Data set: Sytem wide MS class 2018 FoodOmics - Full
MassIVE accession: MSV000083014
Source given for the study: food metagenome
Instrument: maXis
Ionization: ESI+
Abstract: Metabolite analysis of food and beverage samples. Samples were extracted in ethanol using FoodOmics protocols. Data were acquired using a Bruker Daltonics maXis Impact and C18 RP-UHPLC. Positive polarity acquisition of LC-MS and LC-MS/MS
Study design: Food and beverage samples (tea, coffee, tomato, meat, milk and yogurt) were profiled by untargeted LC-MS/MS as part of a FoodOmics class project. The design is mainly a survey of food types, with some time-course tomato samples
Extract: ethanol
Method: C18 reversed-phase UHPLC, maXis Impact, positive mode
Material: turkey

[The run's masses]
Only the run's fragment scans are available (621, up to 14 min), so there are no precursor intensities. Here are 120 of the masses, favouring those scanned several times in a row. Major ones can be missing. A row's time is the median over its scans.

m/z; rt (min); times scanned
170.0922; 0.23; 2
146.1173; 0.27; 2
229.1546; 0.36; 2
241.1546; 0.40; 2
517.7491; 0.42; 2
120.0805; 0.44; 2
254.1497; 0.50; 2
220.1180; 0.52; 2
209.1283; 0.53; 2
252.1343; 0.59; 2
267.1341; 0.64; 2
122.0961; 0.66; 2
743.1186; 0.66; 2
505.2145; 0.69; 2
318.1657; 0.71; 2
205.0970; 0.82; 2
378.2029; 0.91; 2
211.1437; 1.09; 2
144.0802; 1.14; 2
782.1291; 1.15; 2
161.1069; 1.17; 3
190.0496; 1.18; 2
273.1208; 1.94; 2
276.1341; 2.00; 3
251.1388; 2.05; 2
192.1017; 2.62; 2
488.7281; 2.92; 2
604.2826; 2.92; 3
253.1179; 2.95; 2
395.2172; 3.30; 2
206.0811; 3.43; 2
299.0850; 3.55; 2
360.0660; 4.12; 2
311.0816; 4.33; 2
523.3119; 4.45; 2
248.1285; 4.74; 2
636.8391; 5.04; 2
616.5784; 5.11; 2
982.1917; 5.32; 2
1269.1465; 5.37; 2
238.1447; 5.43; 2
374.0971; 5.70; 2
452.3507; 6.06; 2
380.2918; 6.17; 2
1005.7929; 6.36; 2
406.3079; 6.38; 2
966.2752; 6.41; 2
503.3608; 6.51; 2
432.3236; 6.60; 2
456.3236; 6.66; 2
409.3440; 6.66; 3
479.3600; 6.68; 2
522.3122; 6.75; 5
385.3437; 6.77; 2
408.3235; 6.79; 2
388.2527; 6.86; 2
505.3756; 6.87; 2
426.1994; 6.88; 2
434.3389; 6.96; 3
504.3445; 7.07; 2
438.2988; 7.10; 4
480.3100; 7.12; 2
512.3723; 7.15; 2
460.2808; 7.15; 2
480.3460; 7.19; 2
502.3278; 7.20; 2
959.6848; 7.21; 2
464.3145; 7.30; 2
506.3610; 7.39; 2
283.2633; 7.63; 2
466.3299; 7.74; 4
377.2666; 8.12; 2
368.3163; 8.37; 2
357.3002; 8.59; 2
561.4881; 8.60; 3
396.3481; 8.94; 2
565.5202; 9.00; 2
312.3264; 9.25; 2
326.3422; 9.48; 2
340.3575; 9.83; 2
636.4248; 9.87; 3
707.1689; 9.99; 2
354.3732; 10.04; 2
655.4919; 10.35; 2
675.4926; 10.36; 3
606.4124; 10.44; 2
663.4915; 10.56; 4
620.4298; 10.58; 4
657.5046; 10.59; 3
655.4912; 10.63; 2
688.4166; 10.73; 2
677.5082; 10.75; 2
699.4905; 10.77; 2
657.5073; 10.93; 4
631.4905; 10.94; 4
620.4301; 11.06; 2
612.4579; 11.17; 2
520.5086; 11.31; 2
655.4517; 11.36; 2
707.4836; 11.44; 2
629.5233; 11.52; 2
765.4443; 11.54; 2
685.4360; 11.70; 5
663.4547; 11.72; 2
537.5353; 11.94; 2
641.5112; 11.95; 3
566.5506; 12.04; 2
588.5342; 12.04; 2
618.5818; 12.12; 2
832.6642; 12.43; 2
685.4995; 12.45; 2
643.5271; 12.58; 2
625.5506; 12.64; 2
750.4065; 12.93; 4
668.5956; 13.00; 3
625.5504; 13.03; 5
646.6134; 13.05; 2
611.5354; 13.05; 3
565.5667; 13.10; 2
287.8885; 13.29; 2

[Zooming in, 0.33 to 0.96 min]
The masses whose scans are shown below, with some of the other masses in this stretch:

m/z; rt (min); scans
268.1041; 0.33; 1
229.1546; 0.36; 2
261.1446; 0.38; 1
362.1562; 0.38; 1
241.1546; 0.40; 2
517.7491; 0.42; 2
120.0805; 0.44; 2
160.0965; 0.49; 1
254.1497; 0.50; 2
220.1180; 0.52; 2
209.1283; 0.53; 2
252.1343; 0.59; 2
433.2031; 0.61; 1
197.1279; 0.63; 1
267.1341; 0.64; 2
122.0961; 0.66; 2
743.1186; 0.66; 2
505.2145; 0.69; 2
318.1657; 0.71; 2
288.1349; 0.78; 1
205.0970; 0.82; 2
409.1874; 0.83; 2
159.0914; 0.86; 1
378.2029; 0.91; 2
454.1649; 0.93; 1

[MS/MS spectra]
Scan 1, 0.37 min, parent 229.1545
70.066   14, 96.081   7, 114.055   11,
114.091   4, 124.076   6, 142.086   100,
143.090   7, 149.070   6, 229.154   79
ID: Tentatively Tmap, CC(C(=O)N1CCCC1C(=O)[O-])[N+](C)(C)C (C11H21N2O3, [M]+). (p = 0.68).
Annotated peaks:
  m/z 70.066 C4H8N+ (loss of C7H13NO3)
  m/z 96.081 C6H10N+ (loss of C5H11NO3)
  m/z 114.055 C5H8NO2+ (loss of C6H13NO)
  m/z 114.091 C6H12NO+ (loss of C5H9NO2)
  m/z 124.076 C7H10NO+ (loss of C4H11NO2)
  m/z 142.086 C7H12NO2+ (loss of C4H9NO)
  m/z 149.070 C8H9N2O+
  m/z 229.154 precursor
Candidates, with the chance of each:
  Tmap, CC(C(=O)N1CCCC1C(=O)[O-])[N+](C)(C)C as [M]+ 0.68
  C[N+](C)(C)CCC(=O)N1CCCC1C(=O)O as [M]+ (in silico) 0.03
  none of these 0.29

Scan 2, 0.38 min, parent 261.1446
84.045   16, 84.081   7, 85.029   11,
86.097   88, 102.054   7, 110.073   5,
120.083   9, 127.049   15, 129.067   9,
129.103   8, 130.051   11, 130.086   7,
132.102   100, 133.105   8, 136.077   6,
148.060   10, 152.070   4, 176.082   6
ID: Ion C11H21N2O5+, likely [M+H]+ of C11H20N2O5; structure open. (p = 0.95). Likely class: Carboxylic acids and derivatives.
Annotated peaks:
  m/z 84.045 C4H6NO+ (loss of C7H15NO4)
  m/z 84.081 C5H10N+ (loss of C6H11NO5)
  m/z 85.029 C4H5O2+ (loss of C7H16N2O3)
  m/z 86.097 C5H12N+ (loss of C6H9NO5)
  m/z 102.054 C4H8NO2+ (loss of C7H13NO3)
  m/z 127.049 C5H7N2O2+ (loss of C6H14O3)
  m/z 130.086 C6H12NO2+ (loss of C5H9NO3)
  m/z 132.102 C6H14NO2+ (loss of C5H7NO3)
  m/z 148.060 C5H10NO4+ (loss of C6H11NO)
  m/z 152.070 C8H10NO2+
Candidates for C11H20N2O5 [M+H]+, with the chance of each:
  gamma-Glutamylleucine, CC(C)CC(NC(=O)CCC(N)C(=O)O)C(=O)O 0.22
  gamma-Glu-Ile, CCC(C)C(NC(=O)CCC(N)C(=O)O)C(=O)O 0.09
  2-[[(4S)-4-amino-4-carboxybutanoyl]amino]hexanoic acid, CCCCC(NC(=O)CCC(N)C(=O)O)C(=O)O 0.05
  Glu-Leu, CC(C)CC(NC(=O)C(N)CCC(=O)O)C(=O)O 0.04
  none of these 0.60

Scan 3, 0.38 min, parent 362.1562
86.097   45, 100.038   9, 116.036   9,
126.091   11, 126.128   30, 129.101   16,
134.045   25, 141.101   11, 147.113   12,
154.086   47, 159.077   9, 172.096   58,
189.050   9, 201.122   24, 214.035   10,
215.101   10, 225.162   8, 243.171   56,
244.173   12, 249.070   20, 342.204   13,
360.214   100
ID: Best ion formula, uncertain: C14H24N3O8+. (p = 0.56).
Annotated peaks:
  m/z 86.097 C5H12N+
  m/z 100.038 C4H6NO2+
  m/z 126.091 C7H12NO+
  m/z 126.128 C8H16N+
  m/z 134.045 C4H8NO4+
  m/z 141.101 C7H13N2O+
  m/z 147.113 C6H15N2O2+
  m/z 154.086 C8H12NO2+
  m/z 159.077 C6H11N2O3+
  m/z 172.096 C8H14NO3+ (loss of C6H10N2O5)
  m/z 189.050 C6H9N2O5+ (loss of C8H15NO3)
  m/z 201.122 C9H17N2O3+ (loss of C5H7NO5)
  m/z 214.035 C8H8NO6+ (loss of C6H16N2O2)
  m/z 243.171 C12H23N2O3+ (loss of C2HNO5)
  m/z 249.070 C8H13N2O7+ (loss of C6H11NO)
Candidates for C14H23N3O8 [M+H]+, with the chance of each:
  Leu-Asp-Asp, CC(C)CC(N)C(=O)NC(CC(=O)O)C(=O)NC(CC(=O)O)C(=O)O 0.21
  Ile-Asp-Asp, CCC(C)C(N)C(=O)NC(CC(=O)O)C(=O)NC(CC(=O)O)C(=O)O 0.07
  Asp-Ile-Asp, CCC(C)C(NC(=O)C(N)CC(=O)O)C(=O)NC(CC(=O)O)C(=O)O 0.04
  none of these 0.68

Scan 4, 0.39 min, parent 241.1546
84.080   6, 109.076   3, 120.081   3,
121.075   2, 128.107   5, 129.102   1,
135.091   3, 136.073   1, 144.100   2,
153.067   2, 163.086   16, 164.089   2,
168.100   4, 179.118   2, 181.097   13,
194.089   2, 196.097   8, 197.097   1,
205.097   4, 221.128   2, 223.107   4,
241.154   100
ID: Best ion formula, uncertain: C12H21N2O3+. A better scan would help confirm this. (p = 0.86).
Annotated peaks:
  m/z 84.080 C5H10N+ (loss of C7H11NO3)
  m/z 109.076 C6H9N2+ (loss of C6H12O3)
  m/z 120.081 C8H10N+ (loss of C4H11NO3)
  m/z 121.075 C7H9N2+ (loss of C5H12O3)
  m/z 128.107 C7H14NO+ (loss of C5H7NO2)
  m/z 129.102 C6H13N2O+ (loss of C6H8O2)
  m/z 135.091 C8H11N2+ (loss of C4H10O3)
  m/z 163.086 C9H11N2O+
  m/z 179.118 C10H15N2O+ (loss of C2H6O2)
  m/z 181.097 C9H13N2O2+ (loss of C3H8O)
  m/z 196.097 C10H14NO3+ (loss of C2H7N)
  m/z 241.154 precursor

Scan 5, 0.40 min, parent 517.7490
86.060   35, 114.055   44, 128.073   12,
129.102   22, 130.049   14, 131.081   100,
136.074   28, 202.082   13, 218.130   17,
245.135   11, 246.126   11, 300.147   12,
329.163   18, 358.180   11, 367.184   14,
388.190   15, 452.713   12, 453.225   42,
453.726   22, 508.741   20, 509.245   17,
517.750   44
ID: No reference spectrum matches. No formula scored well. By mass alone: 131.081 C5H11N2O2+, 130.049 C5H8NO3+, 114.055 C5H8NO2+, 86.060 C4H8NO+.

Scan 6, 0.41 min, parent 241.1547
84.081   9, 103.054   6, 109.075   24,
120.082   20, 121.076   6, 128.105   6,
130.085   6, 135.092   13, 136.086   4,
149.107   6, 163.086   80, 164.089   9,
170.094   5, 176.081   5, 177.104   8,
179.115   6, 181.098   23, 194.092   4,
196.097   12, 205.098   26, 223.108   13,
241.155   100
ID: Best ion formula, uncertain: C12H21N2O3+. A better scan would help confirm this. (p = 0.89).
Annotated peaks:
  m/z 84.081 C5H10N+ (loss of C7H11NO3)
  m/z 103.054 C8H7+
  m/z 109.075 C6H9N2+ (loss of C6H12O3)
  m/z 120.082 C8H10N+ (loss of C4H11NO3)
  m/z 121.076 C7H9N2+ (loss of C5H12O3)
  m/z 135.092 C8H11N2+ (loss of C4H10O3)
  m/z 149.107 C9H13N2+ (loss of C3H8O3)
  m/z 163.086 C9H11N2O+
  m/z 181.098 C9H13N2O2+ (loss of C3H8O)
  m/z 196.097 C10H14NO3+ (loss of C2H7N)
  m/z 241.155 precursor

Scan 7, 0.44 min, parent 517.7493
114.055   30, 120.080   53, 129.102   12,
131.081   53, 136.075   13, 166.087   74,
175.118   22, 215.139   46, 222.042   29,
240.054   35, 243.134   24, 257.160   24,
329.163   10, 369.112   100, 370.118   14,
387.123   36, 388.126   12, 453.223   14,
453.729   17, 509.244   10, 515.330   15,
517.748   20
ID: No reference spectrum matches. No formula scored well. By mass alone: 131.081 C5H11N2O2+, 120.080 C8H10N+, 114.055 C5H8NO2+. Possible markers: 120.080 (phenylalanine immonium).

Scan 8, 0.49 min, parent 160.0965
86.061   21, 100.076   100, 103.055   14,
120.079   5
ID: Ion C7H14NO3+, likely [M+H]+ of C7H13NO3; structure open. (p = 0.98).
Annotated peaks:
  m/z 86.061 C4H8NO+ (loss of C3H6O2)
  m/z 100.076 C5H10NO+ (loss of C2H4O2)
Candidates for C7H13NO3 [M+H]+, with the chance of each:
  C2:0 N-Acyl 5-aminovaleric acid, CC(=O)NCCCCC(=O)O 0.32
  none of these 0.68

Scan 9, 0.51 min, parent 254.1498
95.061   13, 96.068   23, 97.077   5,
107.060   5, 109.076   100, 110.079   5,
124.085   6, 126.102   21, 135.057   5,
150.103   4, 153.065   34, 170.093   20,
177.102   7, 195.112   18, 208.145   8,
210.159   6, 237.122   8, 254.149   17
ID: Ion C12H20N3O3+, likely [M+H]+ of C12H19N3O3; structure open. (p = 0.97). Likely class: Carboxylic acids and derivatives.
Annotated peaks:
  m/z 95.061 C5H7N2+ (loss of C7H13NO3)
  m/z 97.077 C5H9N2+ (loss of C7H11NO3)
  m/z 107.060 C6H7N2+ (loss of C6H13NO3)
  m/z 109.076 C6H9N2+ (loss of C6H11NO3)
  m/z 126.102 C6H12N3+ (loss of C6H8O3)
  m/z 153.065 C7H9N2O2+ (loss of C5H11NO)
  m/z 170.093 C7H12N3O2+ (loss of C5H8O)
  m/z 177.102 C10H13N2O+ (loss of C2H7NO2)
  m/z 195.112 C10H15N2O2+ (loss of C2H5NO)
  m/z 208.145 C11H18N3O+ (loss of CH2O2)
  m/z 237.122 C12H17N2O3+ (loss of NH3)
  m/z 254.149 precursor
Candidates for C12H19N3O3 [M+H]+, with the chance of each:
  CCCCC(=O)NC(Cc1cncn1C)C(=O)O (in silico) 0.17
  CC(C)CC(=O)NC(Cc1cncn1C)C(=O)O (in silico) 0.07
  none of these 0.76

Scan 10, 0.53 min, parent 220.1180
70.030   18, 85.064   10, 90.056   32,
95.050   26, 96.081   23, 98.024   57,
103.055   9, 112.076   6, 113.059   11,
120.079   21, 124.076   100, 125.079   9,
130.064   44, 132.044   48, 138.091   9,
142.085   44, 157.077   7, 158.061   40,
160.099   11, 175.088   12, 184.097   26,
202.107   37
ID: Likely pantothenic acid, CC(C)(CO)C(O)C(=O)NCCC(=O)O (C9H17NO5, [M+H]+). (p = 0.81). Likely class: Organooxygen compounds.
Annotated peaks:
  m/z 85.064 C5H9O+ (loss of C4H9NO4)
  m/z 90.056 C3H8NO2+ (loss of C6H10O3)
  m/z 95.050 C6H7O+
  m/z 96.081 C6H10N+ (loss of C3H8O5)
  m/z 98.024 C4H4NO2+
  m/z 112.076 C6H10NO+ (loss of C3H8O4)
  m/z 113.059 C6H9O2+ (loss of C3H9NO3)
  m/z 124.076 C7H10NO+
  m/z 130.064 C9H8N+
  m/z 132.044 C8H6NO+
  m/z 138.091 C8H12NO+
  m/z 184.097 C9H14NO3+ (loss of 2 H2O)
  m/z 202.107 C9H16NO4+ (loss of H2O)
Candidates for C9H17NO5 [M+H]+, with the chance of each:
  pantothenic acid, CC(C)(CO)C(O)C(=O)NCCC(=O)O 0.81
  3-[(3,5-dihydroxy-3-methylpentanoyl)amino]propanoic acid, CC(O)(CCO)CC(=O)NCCC(=O)O 0.03
  none of these 0.16

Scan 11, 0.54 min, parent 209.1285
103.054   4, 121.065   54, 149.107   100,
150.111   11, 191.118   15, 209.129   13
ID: Ion formula C11H17N2O2+; adduct and structure open. (p = 0.99).
Annotated peaks:
  m/z 103.054 C8H7+ (loss of C3H10N2O2)
  m/z 121.065 C8H9O+ (loss of C3H8N2O)
  m/z 149.107 C9H13N2+ (loss of C2H4O2)
  m/z 191.118 C11H15N2O+ (loss of H2O)
  m/z 209.129 precursor

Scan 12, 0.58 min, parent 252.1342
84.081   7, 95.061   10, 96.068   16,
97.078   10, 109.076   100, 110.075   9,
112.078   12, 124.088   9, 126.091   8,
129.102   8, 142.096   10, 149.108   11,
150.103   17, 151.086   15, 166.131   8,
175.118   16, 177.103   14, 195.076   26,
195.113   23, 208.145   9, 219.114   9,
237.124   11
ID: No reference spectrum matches. Candidate ion formulas, none certain: C12H18N3O3+ 0.35. Losses from the precursor: C2H5NO2 to 177.103. By mass alone: 126.091 C7H12NO+, 109.076 C6H9N2+, 95.061 C5H7N2+, 84.081 C5H10N+.

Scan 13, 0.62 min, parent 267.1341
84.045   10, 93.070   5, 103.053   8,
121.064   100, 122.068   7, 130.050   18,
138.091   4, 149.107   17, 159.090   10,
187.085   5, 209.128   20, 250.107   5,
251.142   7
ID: Tentatively gamma-glutamyltyramine, NC(CCC(=O)NCCc1ccc(O)cc1)C(=O)O (C13H18N2O4, [M+H]+). (p = 0.65). Likely class: Carboxylic acids and derivatives.
Annotated peaks:
  m/z 84.045 C4H6NO+ (loss of C9H13NO3)
  m/z 93.070 C7H9+ (loss of C6H10N2O4)
  m/z 103.053 C8H7+ (loss of C5H12N2O4)
  m/z 121.064 C8H9O+ (loss of C5H10N2O3)
  m/z 130.050 C5H8NO3+ (loss of C8H11NO)
  m/z 138.091 C8H12NO+ (loss of C5H7NO3)
  m/z 149.107 C9H13N2+ (loss of C4H6O4)
  m/z 187.085 C11H11N2O+
  m/z 209.128 C11H17N2O2+ (loss of C2H2O2)
  m/z 250.107 C13H16NO4+ (loss of NH3)
Candidates for C13H18N2O4 [M+H]+, with the chance of each:
  gamma-glutamyltyramine, NC(CCC(=O)NCCc1ccc(O)cc1)C(=O)O 0.65
  none of these 0.35

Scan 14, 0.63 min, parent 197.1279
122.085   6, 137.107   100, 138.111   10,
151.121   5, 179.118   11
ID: Best ion formula, uncertain: C10H17N2O2+. This spectrum alone may not be enough to confirm it. (p = 0.74).
Annotated peaks:
  m/z 137.107 C8H13N2+ (loss of C2H4O2)
  m/z 179.118 C10H15N2O+ (loss of H2O)

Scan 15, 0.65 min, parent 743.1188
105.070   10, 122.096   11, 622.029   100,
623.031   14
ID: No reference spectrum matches. No formula scored well. By mass alone: 122.096 C8H12N+, 105.070 C8H9+.

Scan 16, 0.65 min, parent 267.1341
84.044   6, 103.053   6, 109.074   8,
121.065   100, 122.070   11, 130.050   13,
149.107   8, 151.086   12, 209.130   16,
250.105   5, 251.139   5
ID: Tentatively gamma-glutamyltyramine, NC(CCC(=O)NCCc1ccc(O)cc1)C(=O)O (C13H18N2O4, [M+H]+). (p = 0.66). Likely class: Carboxylic acids and derivatives.
Annotated peaks:
  m/z 84.044 C4H6NO+ (loss of C9H13NO3)
  m/z 103.053 C8H7+ (loss of C5H12N2O4)
  m/z 121.065 C8H9O+ (loss of C5H10N2O3)
  m/z 130.050 C5H8NO3+ (loss of C8H11NO)
  m/z 149.107 C9H13N2+ (loss of C4H6O4)
  m/z 151.086 C8H11N2O+ (loss of C5H8O3)
Candidates for C13H18N2O4 [M+H]+, with the chance of each:
  gamma-glutamyltyramine, NC(CCC(=O)NCCc1ccc(O)cc1)C(=O)O 0.66
  none of these 0.34

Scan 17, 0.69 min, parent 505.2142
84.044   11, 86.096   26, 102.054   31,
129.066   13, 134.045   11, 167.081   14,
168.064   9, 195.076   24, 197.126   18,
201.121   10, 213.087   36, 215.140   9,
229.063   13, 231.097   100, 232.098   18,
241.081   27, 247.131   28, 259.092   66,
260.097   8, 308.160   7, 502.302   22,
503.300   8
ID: Ion C20H33N4O11+, likely [M+H]+ of C20H32N4O11; structure open. (p = 0.99). Likely class: Polypeptides.
Annotated peaks:
  m/z 84.044 C4H6NO+
  m/z 86.096 C5H12N+
  m/z 102.054 C4H8NO2+
  m/z 129.066 C5H9N2O2+
  m/z 134.045 C4H8NO4+
  m/z 167.081 C8H11N2O2+
  m/z 195.076 C9H11N2O3+
  m/z 213.087 C9H13N2O4+
  m/z 215.140 C10H19N2O3+
  m/z 231.097 C9H15N2O5+
  m/z 241.081 C10H13N2O5+
  m/z 247.131 C13H17N3O2+•
  m/z 259.092 C10H15N2O6+
  m/z 308.160 C15H22N3O4+ (loss of C5H11NO7)
Candidates for C20H32N4O11 [M+H]+, with the chance of each:
  CC(C)CC(NC(=O)C(CCC(=O)O)NC(=O)C(N)CCC(=O)O)C(=O)NC(CC(=O)O)C(=O)O (in silico) 0.14
  CCC(C)C(NC(=O)C(CCC(=O)O)NC(=O)C(N)CCC(=O)O)C(=O)NC(CC(=O)O)C(=O)O (in silico) 0.06
  none of these 0.80

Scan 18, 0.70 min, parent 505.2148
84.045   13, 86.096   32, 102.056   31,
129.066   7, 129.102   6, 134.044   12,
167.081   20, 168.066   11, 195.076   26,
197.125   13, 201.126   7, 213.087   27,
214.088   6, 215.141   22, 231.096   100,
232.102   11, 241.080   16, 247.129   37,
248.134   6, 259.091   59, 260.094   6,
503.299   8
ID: Ion C20H33N4O11+, likely [M+H]+ of C20H32N4O11; structure open. (p = 0.99). Likely class: Polypeptides.
Annotated peaks:
  m/z 86.096 C5H12N+
  m/z 102.056 C4H8NO2+
  m/z 129.066 C5H9N2O2+
  m/z 129.102 C6H13N2O+
  m/z 134.044 C4H8NO4+
  m/z 167.081 C8H11N2O2+
  m/z 168.066 C8H10NO3+
  m/z 195.076 C9H11N2O3+
  m/z 197.125 C5H17N4O4+
  m/z 213.087 C9H13N2O4+
  m/z 215.141 C13H17N3+•
  m/z 247.129 C10H19N2O5+
  m/z 259.091 C10H15N2O6+
Candidates for C20H32N4O11 [M+H]+, with the chance of each:
  CC(C)CC(NC(=O)C(CCC(=O)O)NC(=O)C(N)CCC(=O)O)C(=O)NC(CC(=O)O)C(=O)O (in silico) 0.14
  CCC(C)C(NC(=O)C(CCC(=O)O)NC(=O)C(N)CCC(=O)O)C(=O)NC(CC(=O)O)C(=O)O (in silico) 0.06
  none of these 0.80

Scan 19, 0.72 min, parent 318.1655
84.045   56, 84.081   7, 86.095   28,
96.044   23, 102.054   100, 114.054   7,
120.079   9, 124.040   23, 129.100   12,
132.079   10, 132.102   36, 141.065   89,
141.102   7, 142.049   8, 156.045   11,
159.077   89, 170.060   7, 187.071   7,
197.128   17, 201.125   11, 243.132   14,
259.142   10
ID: Ion C13H24N3O6+, likely [M+H]+ of C13H23N3O6; structure open. (p = 0.98). Likely class: Carboxylic acids and derivatives.
Annotated peaks:
  m/z 84.045 C4H6NO+
  m/z 84.081 C5H10N+
  m/z 96.044 C5H6NO+
  m/z 102.054 C4H8NO2+
  m/z 124.040 C6H6NO2+ (loss of C7H18N2O4)
  m/z 132.102 C6H14NO2+ (loss of C7H10N2O4)
  m/z 141.065 C6H9N2O2+ (loss of C7H15NO4)
  m/z 141.102 C7H13N2O+ (loss of C6H11NO5)
  m/z 156.045 C10H6NO+
  m/z 159.077 C6H11N2O3+ (loss of C7H13NO3)
  m/z 170.060 C11H8NO+
  m/z 187.071 C7H11N2O4+ (loss of C6H13NO2)
  m/z 197.128 C10H17N2O2+ (loss of C3H7NO4)
Candidates for C13H23N3O6 [M+H]+, with the chance of each:
  Gly-Glu-Leu, CC(C)CC(NC(=O)C(CCC(=O)O)NC(=O)CN)C(=O)O 0.12
  Gly-Glu-Ile, CCC(C)C(NC(=O)C(CCC(=O)O)NC(=O)CN)C(=O)O 0.08
  none of these 0.80

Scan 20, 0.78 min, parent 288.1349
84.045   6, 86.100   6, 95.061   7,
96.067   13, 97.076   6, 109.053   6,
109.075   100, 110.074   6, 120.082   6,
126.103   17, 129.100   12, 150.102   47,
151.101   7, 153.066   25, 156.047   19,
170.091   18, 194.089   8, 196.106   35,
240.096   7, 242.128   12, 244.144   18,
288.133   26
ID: Best ion formula, uncertain: C15H18N3O3+. (p = 0.67).
Annotated peaks:
  m/z 84.045 C4H6NO+
  m/z 95.061 C5H7N2+ (loss of C10H11NO3)
  m/z 97.076 C5H9N2+ (loss of C10H9NO3)
  m/z 109.075 C6H9N2+ (loss of C9H9NO3)
  m/z 126.103 C6H12N3+ (loss of C9H6O3)
  m/z 150.102 C8H12N3+ (loss of C7H6O3)
  m/z 153.066 C7H9N2O2+ (loss of C8H9NO)
  m/z 242.128 C14H16N3O+ (loss of CH2O2)
  m/z 244.144 C14H18N3O+ (loss of CO2)
  m/z 288.133 precursor

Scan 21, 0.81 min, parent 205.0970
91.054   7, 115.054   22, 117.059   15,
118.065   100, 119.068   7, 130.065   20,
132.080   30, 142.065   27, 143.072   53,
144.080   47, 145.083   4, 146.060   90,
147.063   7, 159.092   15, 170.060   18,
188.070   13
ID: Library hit: Tryptophan; C11H12N2O2; [M+H]+; NC(Cc1c[nH]c2ccccc12)C(=O)O. (Organoheterocyclic compounds / Indoles and derivatives).
Annotated peaks:
  m/z 91.054 C7H7+ (loss of C4H6N2O2)
  m/z 115.054 C9H7+ (loss of C2H6N2O2)
  m/z 118.065 C8H8N+ (piece *c1c[nH]c2ccccc12)
  m/z 130.065 C9H8N+ indolylmethyl (quinolinium)
  m/z 132.080 C9H10N+ (piece *Cc1c[nH]c2ccccc12)
  m/z 142.065 C10H8N+ (loss of CH5NO2)
  m/z 143.072 C10H9N+•
  m/z 144.080 C10H10N+ (loss of CH3NO2)
  m/z 146.060 C9H8NO+ (loss of C2H5NO)
  m/z 159.092 C10H11N2+ tryptophan immonium
  m/z 170.060 C11H8NO+ (loss of H2O + NH3)
  m/z 188.070 C11H10NO2+ (loss of NH3)

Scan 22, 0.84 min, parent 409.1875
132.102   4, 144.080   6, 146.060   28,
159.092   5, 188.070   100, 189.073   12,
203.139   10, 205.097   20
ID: Elutes with scan 21, and together they fit one molecule, C11H12N2O2, as [M+H]+ there and [2M+H]+ here. The ion is then C22H25N4O4+.
Annotated peaks:
  m/z 132.102 C6H14NO2+
  m/z 144.080 C10H10N+
  m/z 146.060 C9H8NO+
  m/z 159.092 C10H11N2+
  m/z 188.070 C11H10NO2+
  m/z 205.097 C11H13N2O2+

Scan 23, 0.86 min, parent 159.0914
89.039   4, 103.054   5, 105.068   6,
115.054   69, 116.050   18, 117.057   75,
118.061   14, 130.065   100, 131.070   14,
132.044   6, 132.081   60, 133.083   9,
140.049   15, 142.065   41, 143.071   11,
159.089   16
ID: Ion C10H11N2+, likely [M+H]+ of C10H10N2; structure open. (p = 0.94). Likely class: Indoles and derivatives.
Annotated peaks:
  m/z 89.039 C7H5+ (loss of C3H6N2)
  m/z 103.054 C8H7+ (loss of C2H4N2)
  m/z 115.054 C9H7+ (loss of CH4N2)
  m/z 116.050 C8H6N+ (loss of C2H5N)
  m/z 117.057 C8H7N+•
  m/z 130.065 C9H8N+ (loss of CH3N)
  m/z 132.081 C9H10N+ (loss of HCN)
  m/z 142.065 C10H8N+ (loss of NH3)
Candidates for C10H10N2 [M+H]+, with the chance of each:
  1,2,3,4-tetrahydropyrrolo[2,3-b]indole, c1ccc2c3c([nH]c2c1)NCC3 0.39
  3-(aziridin-2-yl)-1H-indole, c1ccc2c(C3CN3)c[nH]c2c1 0.10
  2-(1H-indol-3-yl)ethanimine, N=CCc1c[nH]c2ccccc12 0.06
  none of these 0.45

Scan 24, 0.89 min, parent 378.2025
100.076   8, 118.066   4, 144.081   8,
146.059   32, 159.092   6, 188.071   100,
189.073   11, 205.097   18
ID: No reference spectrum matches. Candidate ion formulas, none certain: C19H28N3O5+ 0.49; C15H34NNaO6P+ 0.13. By mass alone: 159.092 C10H11N2+, 144.081 C10H10N+, 100.076 C5H10NO+.

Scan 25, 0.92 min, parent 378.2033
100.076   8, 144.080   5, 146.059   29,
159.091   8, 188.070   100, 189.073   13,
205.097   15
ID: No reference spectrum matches. No formula scored well. By mass alone: 159.091 C10H11N2+, 144.080 C10H10N+, 100.076 C5H10NO+.

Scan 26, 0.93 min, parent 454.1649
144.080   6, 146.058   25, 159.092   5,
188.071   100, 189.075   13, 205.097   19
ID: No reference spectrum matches. Candidate ion formulas, none certain: C20H28N3O7S+ 0.35. By mass alone: 144.080 C10H10N+.

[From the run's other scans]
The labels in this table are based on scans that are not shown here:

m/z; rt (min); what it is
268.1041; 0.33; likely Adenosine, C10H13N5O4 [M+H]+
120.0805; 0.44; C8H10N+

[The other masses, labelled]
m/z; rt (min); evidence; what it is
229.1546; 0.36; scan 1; tentatively Tmap, C11H21N2O3 [M]+
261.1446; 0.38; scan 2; probably C11H20N2O5 [M+H]+
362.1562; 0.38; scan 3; tentatively C14H24N3O8+
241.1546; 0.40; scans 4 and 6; tentatively C12H21N2O3+
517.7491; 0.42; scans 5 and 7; unassigned
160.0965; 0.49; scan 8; probably C7H13NO3 [M+H]+
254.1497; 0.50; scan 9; probably C12H19N3O3 [M+H]+
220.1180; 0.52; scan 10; likely pantothenic acid, C9H17NO5 [M+H]+
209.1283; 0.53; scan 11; C11H17N2O2+
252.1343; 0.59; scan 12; unassigned
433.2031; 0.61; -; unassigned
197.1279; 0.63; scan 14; tentatively C10H17N2O2+
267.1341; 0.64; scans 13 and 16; tentatively gamma-glutamyltyramine, C13H18N2O4 [M+H]+
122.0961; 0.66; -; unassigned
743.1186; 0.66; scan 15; unassigned
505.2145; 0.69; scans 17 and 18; probably C20H32N4O11 [M+H]+
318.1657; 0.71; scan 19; probably C13H23N3O6 [M+H]+
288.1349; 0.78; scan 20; tentatively C15H18N3O3+
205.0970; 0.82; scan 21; putatively Tryptophan, C11H12N2O2 [M+H]+
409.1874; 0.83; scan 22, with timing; probably [2M+H]+ of the molecule that gives 205.0970 (putatively Tryptophan)
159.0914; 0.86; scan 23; probably C10H10N2 [M+H]+
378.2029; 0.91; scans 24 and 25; unassigned
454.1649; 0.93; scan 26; unassigned

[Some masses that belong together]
- At 0.82 min, 2 masses probably come from one molecule, putatively Tryptophan (C11H12N2O2): 205.0970 [M+H]+ and 409.1874 [2M+H]+.